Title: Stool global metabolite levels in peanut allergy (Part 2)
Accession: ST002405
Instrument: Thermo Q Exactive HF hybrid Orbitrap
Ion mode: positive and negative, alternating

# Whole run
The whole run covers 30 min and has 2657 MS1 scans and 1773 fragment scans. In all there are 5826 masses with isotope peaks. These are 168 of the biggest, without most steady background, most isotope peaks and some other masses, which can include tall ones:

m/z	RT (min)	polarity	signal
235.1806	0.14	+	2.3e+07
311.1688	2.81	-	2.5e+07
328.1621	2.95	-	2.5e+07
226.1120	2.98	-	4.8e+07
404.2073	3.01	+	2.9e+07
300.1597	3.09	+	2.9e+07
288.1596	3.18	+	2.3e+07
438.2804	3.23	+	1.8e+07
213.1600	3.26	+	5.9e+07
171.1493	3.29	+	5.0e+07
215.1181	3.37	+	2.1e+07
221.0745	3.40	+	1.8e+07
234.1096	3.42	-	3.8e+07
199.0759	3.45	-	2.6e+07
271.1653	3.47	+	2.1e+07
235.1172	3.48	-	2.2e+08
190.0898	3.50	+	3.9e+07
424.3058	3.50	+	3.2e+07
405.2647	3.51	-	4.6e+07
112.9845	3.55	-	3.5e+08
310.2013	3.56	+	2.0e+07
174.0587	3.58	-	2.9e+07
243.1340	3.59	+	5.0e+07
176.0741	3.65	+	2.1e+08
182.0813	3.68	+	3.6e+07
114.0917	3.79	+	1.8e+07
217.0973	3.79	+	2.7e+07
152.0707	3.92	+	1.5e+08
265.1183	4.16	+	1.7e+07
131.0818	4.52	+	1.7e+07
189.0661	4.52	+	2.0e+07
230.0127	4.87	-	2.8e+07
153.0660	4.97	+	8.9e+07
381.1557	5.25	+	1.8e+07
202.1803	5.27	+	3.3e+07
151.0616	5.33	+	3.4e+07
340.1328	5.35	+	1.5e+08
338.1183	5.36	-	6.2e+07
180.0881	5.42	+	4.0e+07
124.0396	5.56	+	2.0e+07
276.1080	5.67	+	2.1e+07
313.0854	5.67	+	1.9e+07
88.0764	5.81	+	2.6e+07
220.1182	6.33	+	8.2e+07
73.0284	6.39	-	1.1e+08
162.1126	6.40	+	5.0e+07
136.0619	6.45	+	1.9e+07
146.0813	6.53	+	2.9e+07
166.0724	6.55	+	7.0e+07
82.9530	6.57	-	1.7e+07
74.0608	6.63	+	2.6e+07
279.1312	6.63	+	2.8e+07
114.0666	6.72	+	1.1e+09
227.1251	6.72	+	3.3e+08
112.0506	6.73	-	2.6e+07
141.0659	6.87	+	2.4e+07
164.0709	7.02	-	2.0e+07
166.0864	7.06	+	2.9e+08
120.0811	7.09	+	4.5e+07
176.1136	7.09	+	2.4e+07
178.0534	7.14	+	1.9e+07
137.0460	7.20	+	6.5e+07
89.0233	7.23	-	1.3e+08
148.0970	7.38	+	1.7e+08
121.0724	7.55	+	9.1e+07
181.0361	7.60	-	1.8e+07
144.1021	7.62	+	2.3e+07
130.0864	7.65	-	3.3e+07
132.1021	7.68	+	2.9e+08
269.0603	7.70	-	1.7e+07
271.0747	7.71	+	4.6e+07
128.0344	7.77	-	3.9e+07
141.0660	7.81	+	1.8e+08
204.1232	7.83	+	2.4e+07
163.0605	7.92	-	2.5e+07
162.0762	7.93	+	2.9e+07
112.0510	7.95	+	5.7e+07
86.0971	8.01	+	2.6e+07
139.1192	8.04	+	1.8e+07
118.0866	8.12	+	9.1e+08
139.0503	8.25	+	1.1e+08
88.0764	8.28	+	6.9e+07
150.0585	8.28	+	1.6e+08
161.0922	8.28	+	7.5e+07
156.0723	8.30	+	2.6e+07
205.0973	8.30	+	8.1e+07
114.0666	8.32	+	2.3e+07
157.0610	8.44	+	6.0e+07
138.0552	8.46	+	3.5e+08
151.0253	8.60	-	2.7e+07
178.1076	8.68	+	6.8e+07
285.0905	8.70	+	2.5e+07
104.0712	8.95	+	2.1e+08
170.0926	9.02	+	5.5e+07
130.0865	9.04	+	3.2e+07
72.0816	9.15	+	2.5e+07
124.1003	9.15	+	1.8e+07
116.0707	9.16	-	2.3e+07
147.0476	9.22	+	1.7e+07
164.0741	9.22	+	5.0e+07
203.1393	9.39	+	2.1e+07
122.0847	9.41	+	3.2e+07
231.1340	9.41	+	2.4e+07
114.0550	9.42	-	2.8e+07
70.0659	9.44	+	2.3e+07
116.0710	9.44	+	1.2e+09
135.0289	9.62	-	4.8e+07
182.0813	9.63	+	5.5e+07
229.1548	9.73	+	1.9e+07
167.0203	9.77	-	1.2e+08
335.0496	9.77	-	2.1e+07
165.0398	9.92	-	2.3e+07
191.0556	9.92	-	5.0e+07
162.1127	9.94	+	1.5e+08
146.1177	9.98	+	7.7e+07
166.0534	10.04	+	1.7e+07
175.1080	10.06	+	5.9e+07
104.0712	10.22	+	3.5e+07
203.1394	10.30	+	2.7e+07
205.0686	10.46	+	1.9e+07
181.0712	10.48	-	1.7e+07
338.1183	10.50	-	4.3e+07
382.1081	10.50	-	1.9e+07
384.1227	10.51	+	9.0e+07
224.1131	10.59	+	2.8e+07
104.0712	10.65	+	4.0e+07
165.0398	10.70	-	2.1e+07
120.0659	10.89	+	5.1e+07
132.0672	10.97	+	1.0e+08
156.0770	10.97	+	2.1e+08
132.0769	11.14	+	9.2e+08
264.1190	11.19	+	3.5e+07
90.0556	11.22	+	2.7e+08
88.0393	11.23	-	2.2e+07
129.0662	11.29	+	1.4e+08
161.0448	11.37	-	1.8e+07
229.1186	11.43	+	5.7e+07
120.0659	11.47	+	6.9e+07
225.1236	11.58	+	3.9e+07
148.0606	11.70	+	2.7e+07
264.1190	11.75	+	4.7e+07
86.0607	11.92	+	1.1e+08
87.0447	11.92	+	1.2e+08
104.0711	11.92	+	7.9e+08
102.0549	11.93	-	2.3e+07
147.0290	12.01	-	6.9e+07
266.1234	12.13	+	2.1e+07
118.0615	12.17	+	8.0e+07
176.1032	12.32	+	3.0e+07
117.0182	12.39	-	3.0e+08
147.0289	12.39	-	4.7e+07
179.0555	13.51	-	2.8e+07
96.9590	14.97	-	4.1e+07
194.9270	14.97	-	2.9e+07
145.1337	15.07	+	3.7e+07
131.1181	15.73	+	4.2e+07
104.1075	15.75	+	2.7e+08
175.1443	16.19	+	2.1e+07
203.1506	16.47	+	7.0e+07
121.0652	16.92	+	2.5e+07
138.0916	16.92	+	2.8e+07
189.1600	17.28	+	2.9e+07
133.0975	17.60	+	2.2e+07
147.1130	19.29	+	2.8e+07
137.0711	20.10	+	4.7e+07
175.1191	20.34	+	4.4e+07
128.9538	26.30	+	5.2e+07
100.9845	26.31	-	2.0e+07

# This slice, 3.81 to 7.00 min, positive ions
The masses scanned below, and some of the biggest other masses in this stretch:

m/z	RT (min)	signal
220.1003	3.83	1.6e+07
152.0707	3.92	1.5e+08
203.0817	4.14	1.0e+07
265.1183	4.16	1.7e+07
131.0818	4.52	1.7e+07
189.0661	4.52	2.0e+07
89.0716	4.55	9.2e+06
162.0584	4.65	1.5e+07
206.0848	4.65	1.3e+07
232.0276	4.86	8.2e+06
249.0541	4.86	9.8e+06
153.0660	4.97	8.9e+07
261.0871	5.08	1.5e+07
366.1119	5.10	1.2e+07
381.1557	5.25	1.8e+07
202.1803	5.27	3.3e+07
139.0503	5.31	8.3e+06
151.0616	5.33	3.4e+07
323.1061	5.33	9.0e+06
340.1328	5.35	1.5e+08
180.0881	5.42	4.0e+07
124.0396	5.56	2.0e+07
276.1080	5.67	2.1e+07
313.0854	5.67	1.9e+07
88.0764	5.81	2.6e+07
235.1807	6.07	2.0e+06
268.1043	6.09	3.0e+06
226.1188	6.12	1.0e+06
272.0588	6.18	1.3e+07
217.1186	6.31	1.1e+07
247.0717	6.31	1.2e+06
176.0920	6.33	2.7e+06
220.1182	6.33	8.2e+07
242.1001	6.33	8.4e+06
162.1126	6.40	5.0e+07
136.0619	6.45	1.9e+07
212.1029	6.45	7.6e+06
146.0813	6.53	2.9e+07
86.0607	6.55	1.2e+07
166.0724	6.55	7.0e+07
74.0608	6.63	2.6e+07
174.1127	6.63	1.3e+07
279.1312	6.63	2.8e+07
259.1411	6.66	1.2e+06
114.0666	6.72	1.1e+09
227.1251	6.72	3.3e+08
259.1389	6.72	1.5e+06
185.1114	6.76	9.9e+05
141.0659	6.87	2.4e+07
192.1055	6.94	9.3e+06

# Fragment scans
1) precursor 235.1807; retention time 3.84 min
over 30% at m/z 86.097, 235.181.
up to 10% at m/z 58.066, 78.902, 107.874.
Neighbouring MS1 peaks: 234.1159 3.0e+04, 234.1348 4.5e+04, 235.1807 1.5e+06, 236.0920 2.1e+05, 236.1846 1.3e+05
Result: Likely formula C14H22N2O ([M+H]+, ion C14H23N2O+).
Fragment ions: m/z 58.066 C3H8N+; m/z 86.097 C5H12N+; m/z 235.181 precursor

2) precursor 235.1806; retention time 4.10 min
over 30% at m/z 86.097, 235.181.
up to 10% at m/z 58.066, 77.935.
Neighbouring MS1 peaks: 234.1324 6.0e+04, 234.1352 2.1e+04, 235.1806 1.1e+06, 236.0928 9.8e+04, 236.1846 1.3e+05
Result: Likely formula C14H22N2O ([M+H]+, ion C14H23N2O+).
Fragment ions: m/z 58.066 C3H8N+; m/z 86.097 C5H12N+; m/z 235.181 precursor

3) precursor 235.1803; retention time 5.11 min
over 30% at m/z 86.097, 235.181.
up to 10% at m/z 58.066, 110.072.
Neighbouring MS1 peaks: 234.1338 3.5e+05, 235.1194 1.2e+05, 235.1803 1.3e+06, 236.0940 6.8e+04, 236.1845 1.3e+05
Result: Likely formula C14H22N2O ([M+H]+, ion C14H23N2O+).
Fragment ions: m/z 58.066 C3H8N+; m/z 86.097 C5H12N+; m/z 235.181 precursor

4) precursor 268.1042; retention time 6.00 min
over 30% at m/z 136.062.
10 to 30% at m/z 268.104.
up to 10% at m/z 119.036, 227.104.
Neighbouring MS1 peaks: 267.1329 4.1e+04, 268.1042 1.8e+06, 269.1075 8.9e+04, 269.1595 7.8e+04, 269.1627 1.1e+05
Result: Ion formula C10H14N5O4+; adduct and structure open.
Structure candidates for C10H13N5O4 [M+H]+, most likely first: 0.27 Adenosine, Nc1ncnc2c1ncn2C1OC(CO)C(O)C1O; 0.04 2-(hydroxymethyl)-5-(2-imino-1H-purin-9-yl)oxolane-3,4-diol, N=c1nc2c(c[nH]1)ncn2C1OC(CO)C(O)C1O; 0.69 none of these
Fragment ions: m/z 136.062 C5H6N5+; m/z 268.104 precursor

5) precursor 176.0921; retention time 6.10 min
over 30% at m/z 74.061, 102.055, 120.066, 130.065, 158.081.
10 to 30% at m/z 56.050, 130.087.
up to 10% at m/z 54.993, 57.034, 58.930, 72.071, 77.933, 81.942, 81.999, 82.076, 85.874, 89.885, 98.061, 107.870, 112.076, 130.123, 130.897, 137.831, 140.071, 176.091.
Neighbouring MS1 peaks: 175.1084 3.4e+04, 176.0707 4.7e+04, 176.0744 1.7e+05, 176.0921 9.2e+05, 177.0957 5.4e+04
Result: Level 3: related to the [M+H]+ ion of 2 -(Butylamido)-4-hydroxybutanoic acid, CCCC(=O)NC(CCO)C(=O)O, with -CH2 (-14.0157 Da). Likely C7H13NO4, observed as [M+H]+. Reads as one CH2 fewer (demethylated form or lower homolog). The scaffold is a hypothesis.
Fragment ions: m/z 56.050 C3H6N+; m/z 57.034 C3H5O+; m/z 74.061 C3H8NO+; m/z 102.055 C4H8NO2+ (C3H6O2 lost); m/z 112.076 C6H10NO+ (CH2O2 + H2O lost); m/z 120.066 C4H10NO3+ (C3H4O lost); m/z 130.087 C6H12NO2+ (CH2O2 lost); m/z 140.071 C7H10NO2+ (2 H2O lost); m/z 158.081 C7H12NO3+ (H2O lost); m/z 176.091 precursor

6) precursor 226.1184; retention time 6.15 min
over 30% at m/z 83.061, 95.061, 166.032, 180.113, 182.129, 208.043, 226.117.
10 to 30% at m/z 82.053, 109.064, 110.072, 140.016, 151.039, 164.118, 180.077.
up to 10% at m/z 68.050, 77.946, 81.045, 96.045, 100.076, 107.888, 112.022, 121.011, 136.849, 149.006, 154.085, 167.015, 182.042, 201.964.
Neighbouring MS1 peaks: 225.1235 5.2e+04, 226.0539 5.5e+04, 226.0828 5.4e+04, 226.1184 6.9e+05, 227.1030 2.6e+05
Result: Likely formula C10H15N3O3 ([M+H]+, ion C10H16N3O3+). Class: Carboxylic acids and derivatives.
Structure candidates for C10H15N3O3 [M+H]+, most likely first: 0.11 CC(=O)C(C)NC(Cc1cnc[nH]1)C(=O)O (in silico); 0.89 none of these
Fragment ions: m/z 68.050 C4H6N+; m/z 83.061 C4H7N2+; m/z 95.061 C5H7N2+; m/z 96.045 C5H6NO+; m/z 100.076 C5H10NO+; m/z 109.064 C5H7N3+•; m/z 110.072 C5H8N3+; m/z 151.039 C8H7O3+ (C2H9N3 lost); m/z 164.118 C9H14N3+ (CH2O3 lost); m/z 180.077 C8H10N3O2+ (C2H6O lost); m/z 180.113 C9H14N3O+ (CH2O2 lost); m/z 182.129 C9H16N3O+ (CO2 lost); m/z 226.117 precursor

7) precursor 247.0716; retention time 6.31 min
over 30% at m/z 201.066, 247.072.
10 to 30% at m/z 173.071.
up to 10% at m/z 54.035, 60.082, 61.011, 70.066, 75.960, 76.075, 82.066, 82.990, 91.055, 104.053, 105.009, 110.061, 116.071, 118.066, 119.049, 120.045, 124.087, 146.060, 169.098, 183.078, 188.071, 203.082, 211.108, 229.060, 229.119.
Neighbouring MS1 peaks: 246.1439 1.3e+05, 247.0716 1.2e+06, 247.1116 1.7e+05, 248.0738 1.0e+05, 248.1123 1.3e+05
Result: Likely formula C12H10N2O4 ([M+H]+, ion C12H11N2O4+).
Fragment ions: m/z 54.035 C3H4N+; m/z 119.049 C8H7O+; m/z 120.045 C7H6NO+; m/z 146.060 C9H8NO+; m/z 173.071 C10H9N2O+ (C2H2O3 lost); m/z 188.071 C11H10NO2+ (CHNO2 lost); m/z 201.066 C11H9N2O2+ (CH2O2 lost); m/z 203.082 C11H11N2O2+ (CO2 lost); m/z 229.060 C12H9N2O3+ (H2O lost); m/z 247.072 precursor

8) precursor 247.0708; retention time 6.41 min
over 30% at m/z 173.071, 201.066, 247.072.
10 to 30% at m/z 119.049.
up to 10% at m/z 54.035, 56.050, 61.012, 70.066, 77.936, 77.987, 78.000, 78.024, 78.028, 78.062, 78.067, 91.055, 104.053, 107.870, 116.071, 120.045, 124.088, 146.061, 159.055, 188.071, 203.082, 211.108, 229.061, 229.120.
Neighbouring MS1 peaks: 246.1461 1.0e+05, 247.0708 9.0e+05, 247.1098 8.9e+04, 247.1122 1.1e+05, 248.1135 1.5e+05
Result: Likely formula C12H10N2O4 ([M+H]+, ion C12H11N2O4+).
Fragment ions: m/z 54.035 C3H4N+; m/z 56.050 C3H6N+; m/z 119.049 C8H7O+; m/z 120.045 C7H6NO+; m/z 146.061 C9H8NO+; m/z 173.071 C10H9N2O+ (C2H2O3 lost); m/z 201.066 C11H9N2O2+ (CH2O2 lost); m/z 203.082 C11H11N2O2+ (CO2 lost); m/z 229.061 C12H9N2O3+ (H2O lost); m/z 247.072 precursor

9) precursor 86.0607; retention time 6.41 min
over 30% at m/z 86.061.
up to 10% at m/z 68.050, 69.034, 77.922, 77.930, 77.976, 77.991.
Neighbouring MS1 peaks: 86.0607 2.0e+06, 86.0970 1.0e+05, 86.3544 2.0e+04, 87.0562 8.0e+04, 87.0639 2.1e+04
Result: Ion formula C4H8NO+; adduct and structure open. Possibly formed in the source.
Fragment ions: m/z 68.050 C4H6N+ (H2O lost); m/z 69.034 C4H5O+ (NH3 lost); m/z 86.061 precursor

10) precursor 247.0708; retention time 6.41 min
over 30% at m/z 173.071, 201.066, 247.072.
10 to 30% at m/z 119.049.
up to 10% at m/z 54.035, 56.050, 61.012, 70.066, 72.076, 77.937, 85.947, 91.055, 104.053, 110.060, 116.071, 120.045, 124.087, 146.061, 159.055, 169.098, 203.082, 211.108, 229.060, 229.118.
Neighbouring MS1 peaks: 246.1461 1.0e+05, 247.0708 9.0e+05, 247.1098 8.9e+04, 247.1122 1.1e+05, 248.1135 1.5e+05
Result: Likely formula C12H10N2O4 ([M+H]+, ion C12H11N2O4+).
Fragment ions: m/z 54.035 C3H4N+; m/z 119.049 C8H7O+; m/z 120.045 C7H6NO+; m/z 146.061 C9H8NO+; m/z 173.071 C10H9N2O+ (C2H2O3 lost); m/z 201.066 C11H9N2O2+ (CH2O2 lost); m/z 203.082 C11H11N2O2+ (CO2 lost); m/z 247.072 precursor

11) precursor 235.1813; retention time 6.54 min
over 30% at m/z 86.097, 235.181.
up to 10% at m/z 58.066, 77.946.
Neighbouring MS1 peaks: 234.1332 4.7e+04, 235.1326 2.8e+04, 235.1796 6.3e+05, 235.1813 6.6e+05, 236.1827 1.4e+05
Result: Likely formula C14H22N2O ([M+H]+, ion C14H23N2O+).
Fragment ions: m/z 58.066 C3H8N+; m/z 86.097 C5H12N+; m/z 235.181 precursor

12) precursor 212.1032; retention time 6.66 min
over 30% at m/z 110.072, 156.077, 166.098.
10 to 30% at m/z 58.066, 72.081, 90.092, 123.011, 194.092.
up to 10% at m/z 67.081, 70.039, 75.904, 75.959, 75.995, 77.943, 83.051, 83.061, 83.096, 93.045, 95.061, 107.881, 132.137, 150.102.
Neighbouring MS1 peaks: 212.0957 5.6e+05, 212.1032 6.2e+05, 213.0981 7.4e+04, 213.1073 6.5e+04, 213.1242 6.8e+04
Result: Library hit: n1c[nH]cc1CC(NC(=O)CC)C(=O)O; C9H13N3O3; [M+H]+.
Fragment ions: m/z 83.061 C4H7N2+ (*Cc1c[nH]cn1); m/z 93.045 C5H5N2+; m/z 95.061 C5H7N2+; m/z 110.072 C5H8N3+ histidine immonium; m/z 156.077 C6H10N3O2+ (*NC(Cc1c[nH]cn1)C(=O)O); m/z 166.098 C8H12N3O+ (CH2O2 lost); m/z 194.092 C9H12N3O2+ (H2O lost)

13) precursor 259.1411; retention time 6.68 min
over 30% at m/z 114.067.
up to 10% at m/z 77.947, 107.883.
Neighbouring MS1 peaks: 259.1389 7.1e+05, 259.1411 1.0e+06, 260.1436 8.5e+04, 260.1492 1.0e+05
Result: Tentative composition C10H19N4O4+.
Fragment ions: m/z 114.067 C4H8N3O+

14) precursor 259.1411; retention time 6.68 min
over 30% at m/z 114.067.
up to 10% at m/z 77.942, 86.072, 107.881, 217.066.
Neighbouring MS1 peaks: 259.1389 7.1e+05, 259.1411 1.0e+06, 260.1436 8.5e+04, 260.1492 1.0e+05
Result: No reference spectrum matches. Candidate ion formulas, none certain: C10H19N4O4+ 0.14.

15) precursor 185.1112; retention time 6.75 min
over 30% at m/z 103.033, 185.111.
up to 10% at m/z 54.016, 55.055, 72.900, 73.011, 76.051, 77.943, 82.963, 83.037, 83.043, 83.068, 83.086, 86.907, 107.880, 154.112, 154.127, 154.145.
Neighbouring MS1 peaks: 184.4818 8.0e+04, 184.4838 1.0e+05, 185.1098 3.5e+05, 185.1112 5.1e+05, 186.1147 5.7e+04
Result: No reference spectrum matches. Candidate ion formulas, none certain: C9H17N2S+ 0.43. Fragments with one fitting formula: 55.055 C4H7+. The spectrum may be mixed.

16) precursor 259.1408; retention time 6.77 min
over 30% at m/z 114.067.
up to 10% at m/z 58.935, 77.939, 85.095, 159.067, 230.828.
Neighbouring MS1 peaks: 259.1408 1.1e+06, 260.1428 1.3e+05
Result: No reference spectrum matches. Candidate ion formulas, none certain: C10H19N4O4+ 0.57. Top candidate: [M+H]+ of C10H18N4O4.

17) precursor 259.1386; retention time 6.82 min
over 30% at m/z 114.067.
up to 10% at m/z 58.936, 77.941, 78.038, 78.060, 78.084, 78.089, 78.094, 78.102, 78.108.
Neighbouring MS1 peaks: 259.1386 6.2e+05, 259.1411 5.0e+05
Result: Tentative composition C9H23O8+. This ion alone may not settle the call.

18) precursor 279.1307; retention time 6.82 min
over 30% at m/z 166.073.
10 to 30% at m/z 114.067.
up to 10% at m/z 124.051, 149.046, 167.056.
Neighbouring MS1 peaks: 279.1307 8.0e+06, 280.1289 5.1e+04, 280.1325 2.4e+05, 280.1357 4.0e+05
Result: Tentative composition C12H20N2NaO4+. This ion alone may not settle the call.

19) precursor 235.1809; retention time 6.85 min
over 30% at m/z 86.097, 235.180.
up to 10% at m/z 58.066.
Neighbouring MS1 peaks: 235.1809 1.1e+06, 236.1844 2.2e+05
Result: Likely formula C14H22N2O ([M+H]+, ion C14H23N2O+).
Fragment ions: m/z 58.066 C3H8N+; m/z 86.097 C5H12N+; m/z 235.180 precursor

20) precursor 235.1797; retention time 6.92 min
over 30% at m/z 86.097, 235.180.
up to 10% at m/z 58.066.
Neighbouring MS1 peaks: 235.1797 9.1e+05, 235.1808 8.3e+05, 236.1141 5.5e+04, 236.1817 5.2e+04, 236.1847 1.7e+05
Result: Likely formula C14H22N2O ([M+H]+, ion C14H23N2O+).
Fragment ions: m/z 58.066 C3H8N+; m/z 86.097 C5H12N+; m/z 235.180 precursor

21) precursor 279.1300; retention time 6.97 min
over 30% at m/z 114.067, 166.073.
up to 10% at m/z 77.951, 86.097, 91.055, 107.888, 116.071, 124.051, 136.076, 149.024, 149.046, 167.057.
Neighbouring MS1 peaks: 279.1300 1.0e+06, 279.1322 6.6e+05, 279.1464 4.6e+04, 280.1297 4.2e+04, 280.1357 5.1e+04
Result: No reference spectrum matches. Candidate ion formulas, none certain: C9H19N4O6+ 0.81. Top candidate: [M+H]+ of C9H18N4O6. Assuming C9H19N4O6+: assigned product ions: 167.057 C6H7N4O2+, 166.073 C5H12NO5+, 124.051 C5H6N3O+, 114.067 C4H8N3O+.

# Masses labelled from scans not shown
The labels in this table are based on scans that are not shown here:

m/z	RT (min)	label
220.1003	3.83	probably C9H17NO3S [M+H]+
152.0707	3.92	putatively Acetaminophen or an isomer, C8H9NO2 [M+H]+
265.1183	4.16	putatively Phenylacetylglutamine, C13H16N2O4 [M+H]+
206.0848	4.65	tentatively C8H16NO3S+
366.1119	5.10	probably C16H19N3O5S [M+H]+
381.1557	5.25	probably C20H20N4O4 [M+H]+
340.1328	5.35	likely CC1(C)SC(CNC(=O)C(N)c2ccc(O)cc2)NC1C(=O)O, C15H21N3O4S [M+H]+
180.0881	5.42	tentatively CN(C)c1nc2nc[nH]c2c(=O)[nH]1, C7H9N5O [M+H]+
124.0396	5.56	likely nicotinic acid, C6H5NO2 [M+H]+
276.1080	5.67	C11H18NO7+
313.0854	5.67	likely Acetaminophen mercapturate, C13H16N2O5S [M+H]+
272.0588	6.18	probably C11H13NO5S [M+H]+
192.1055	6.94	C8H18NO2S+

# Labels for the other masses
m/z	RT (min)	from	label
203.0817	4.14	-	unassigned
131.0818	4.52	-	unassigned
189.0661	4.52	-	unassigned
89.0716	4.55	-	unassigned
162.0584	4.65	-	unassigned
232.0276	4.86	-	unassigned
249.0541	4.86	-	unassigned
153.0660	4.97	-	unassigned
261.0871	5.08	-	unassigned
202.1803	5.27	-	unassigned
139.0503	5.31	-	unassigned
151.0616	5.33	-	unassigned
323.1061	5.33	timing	probably [M+H-NH3]+ of the molecule that gives 340.1328 (likely CC1(C)SC(CNC(=O)C(N)c2ccc(O)cc2)NC1C(=O)O)
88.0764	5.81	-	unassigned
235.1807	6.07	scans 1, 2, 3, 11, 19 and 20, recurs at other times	probably C14H22N2O [M+H]+ (perhaps background, or a peak's tail)
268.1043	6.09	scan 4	C10H14N5O4+
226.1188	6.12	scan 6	probably C10H15N3O3 [M+H]+
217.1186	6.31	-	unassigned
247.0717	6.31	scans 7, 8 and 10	probably C12H10N2O4 [M+H]+
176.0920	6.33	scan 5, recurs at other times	probably C7H13NO4 [M+H]+ (perhaps background, or a peak's tail)
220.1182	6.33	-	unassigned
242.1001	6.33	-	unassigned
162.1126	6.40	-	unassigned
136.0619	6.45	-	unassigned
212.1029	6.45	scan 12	putatively CCC(=O)NC(Cc1c[nH]cn1)C(=O)O, C9H13N3O3 [M+H]+
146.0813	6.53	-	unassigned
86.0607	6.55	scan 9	probably C4H8NO+
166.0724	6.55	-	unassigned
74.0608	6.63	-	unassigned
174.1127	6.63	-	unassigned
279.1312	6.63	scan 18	tentatively C12H20N2NaO4+
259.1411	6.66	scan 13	tentatively C10H19N4O4+
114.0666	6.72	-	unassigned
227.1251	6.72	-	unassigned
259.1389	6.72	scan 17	tentatively C9H23O8+
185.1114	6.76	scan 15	unassigned
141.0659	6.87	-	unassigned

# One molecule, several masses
- At 5.35 min, 2 masses probably come from one molecule, likely CC1(C)SC(CNC(=O)C(N)c2ccc(O)cc2)NC1C(=O)O (C15H21N3O4S): 340.1328 [M+H]+ and 323.1061 [M+H-NH3]+.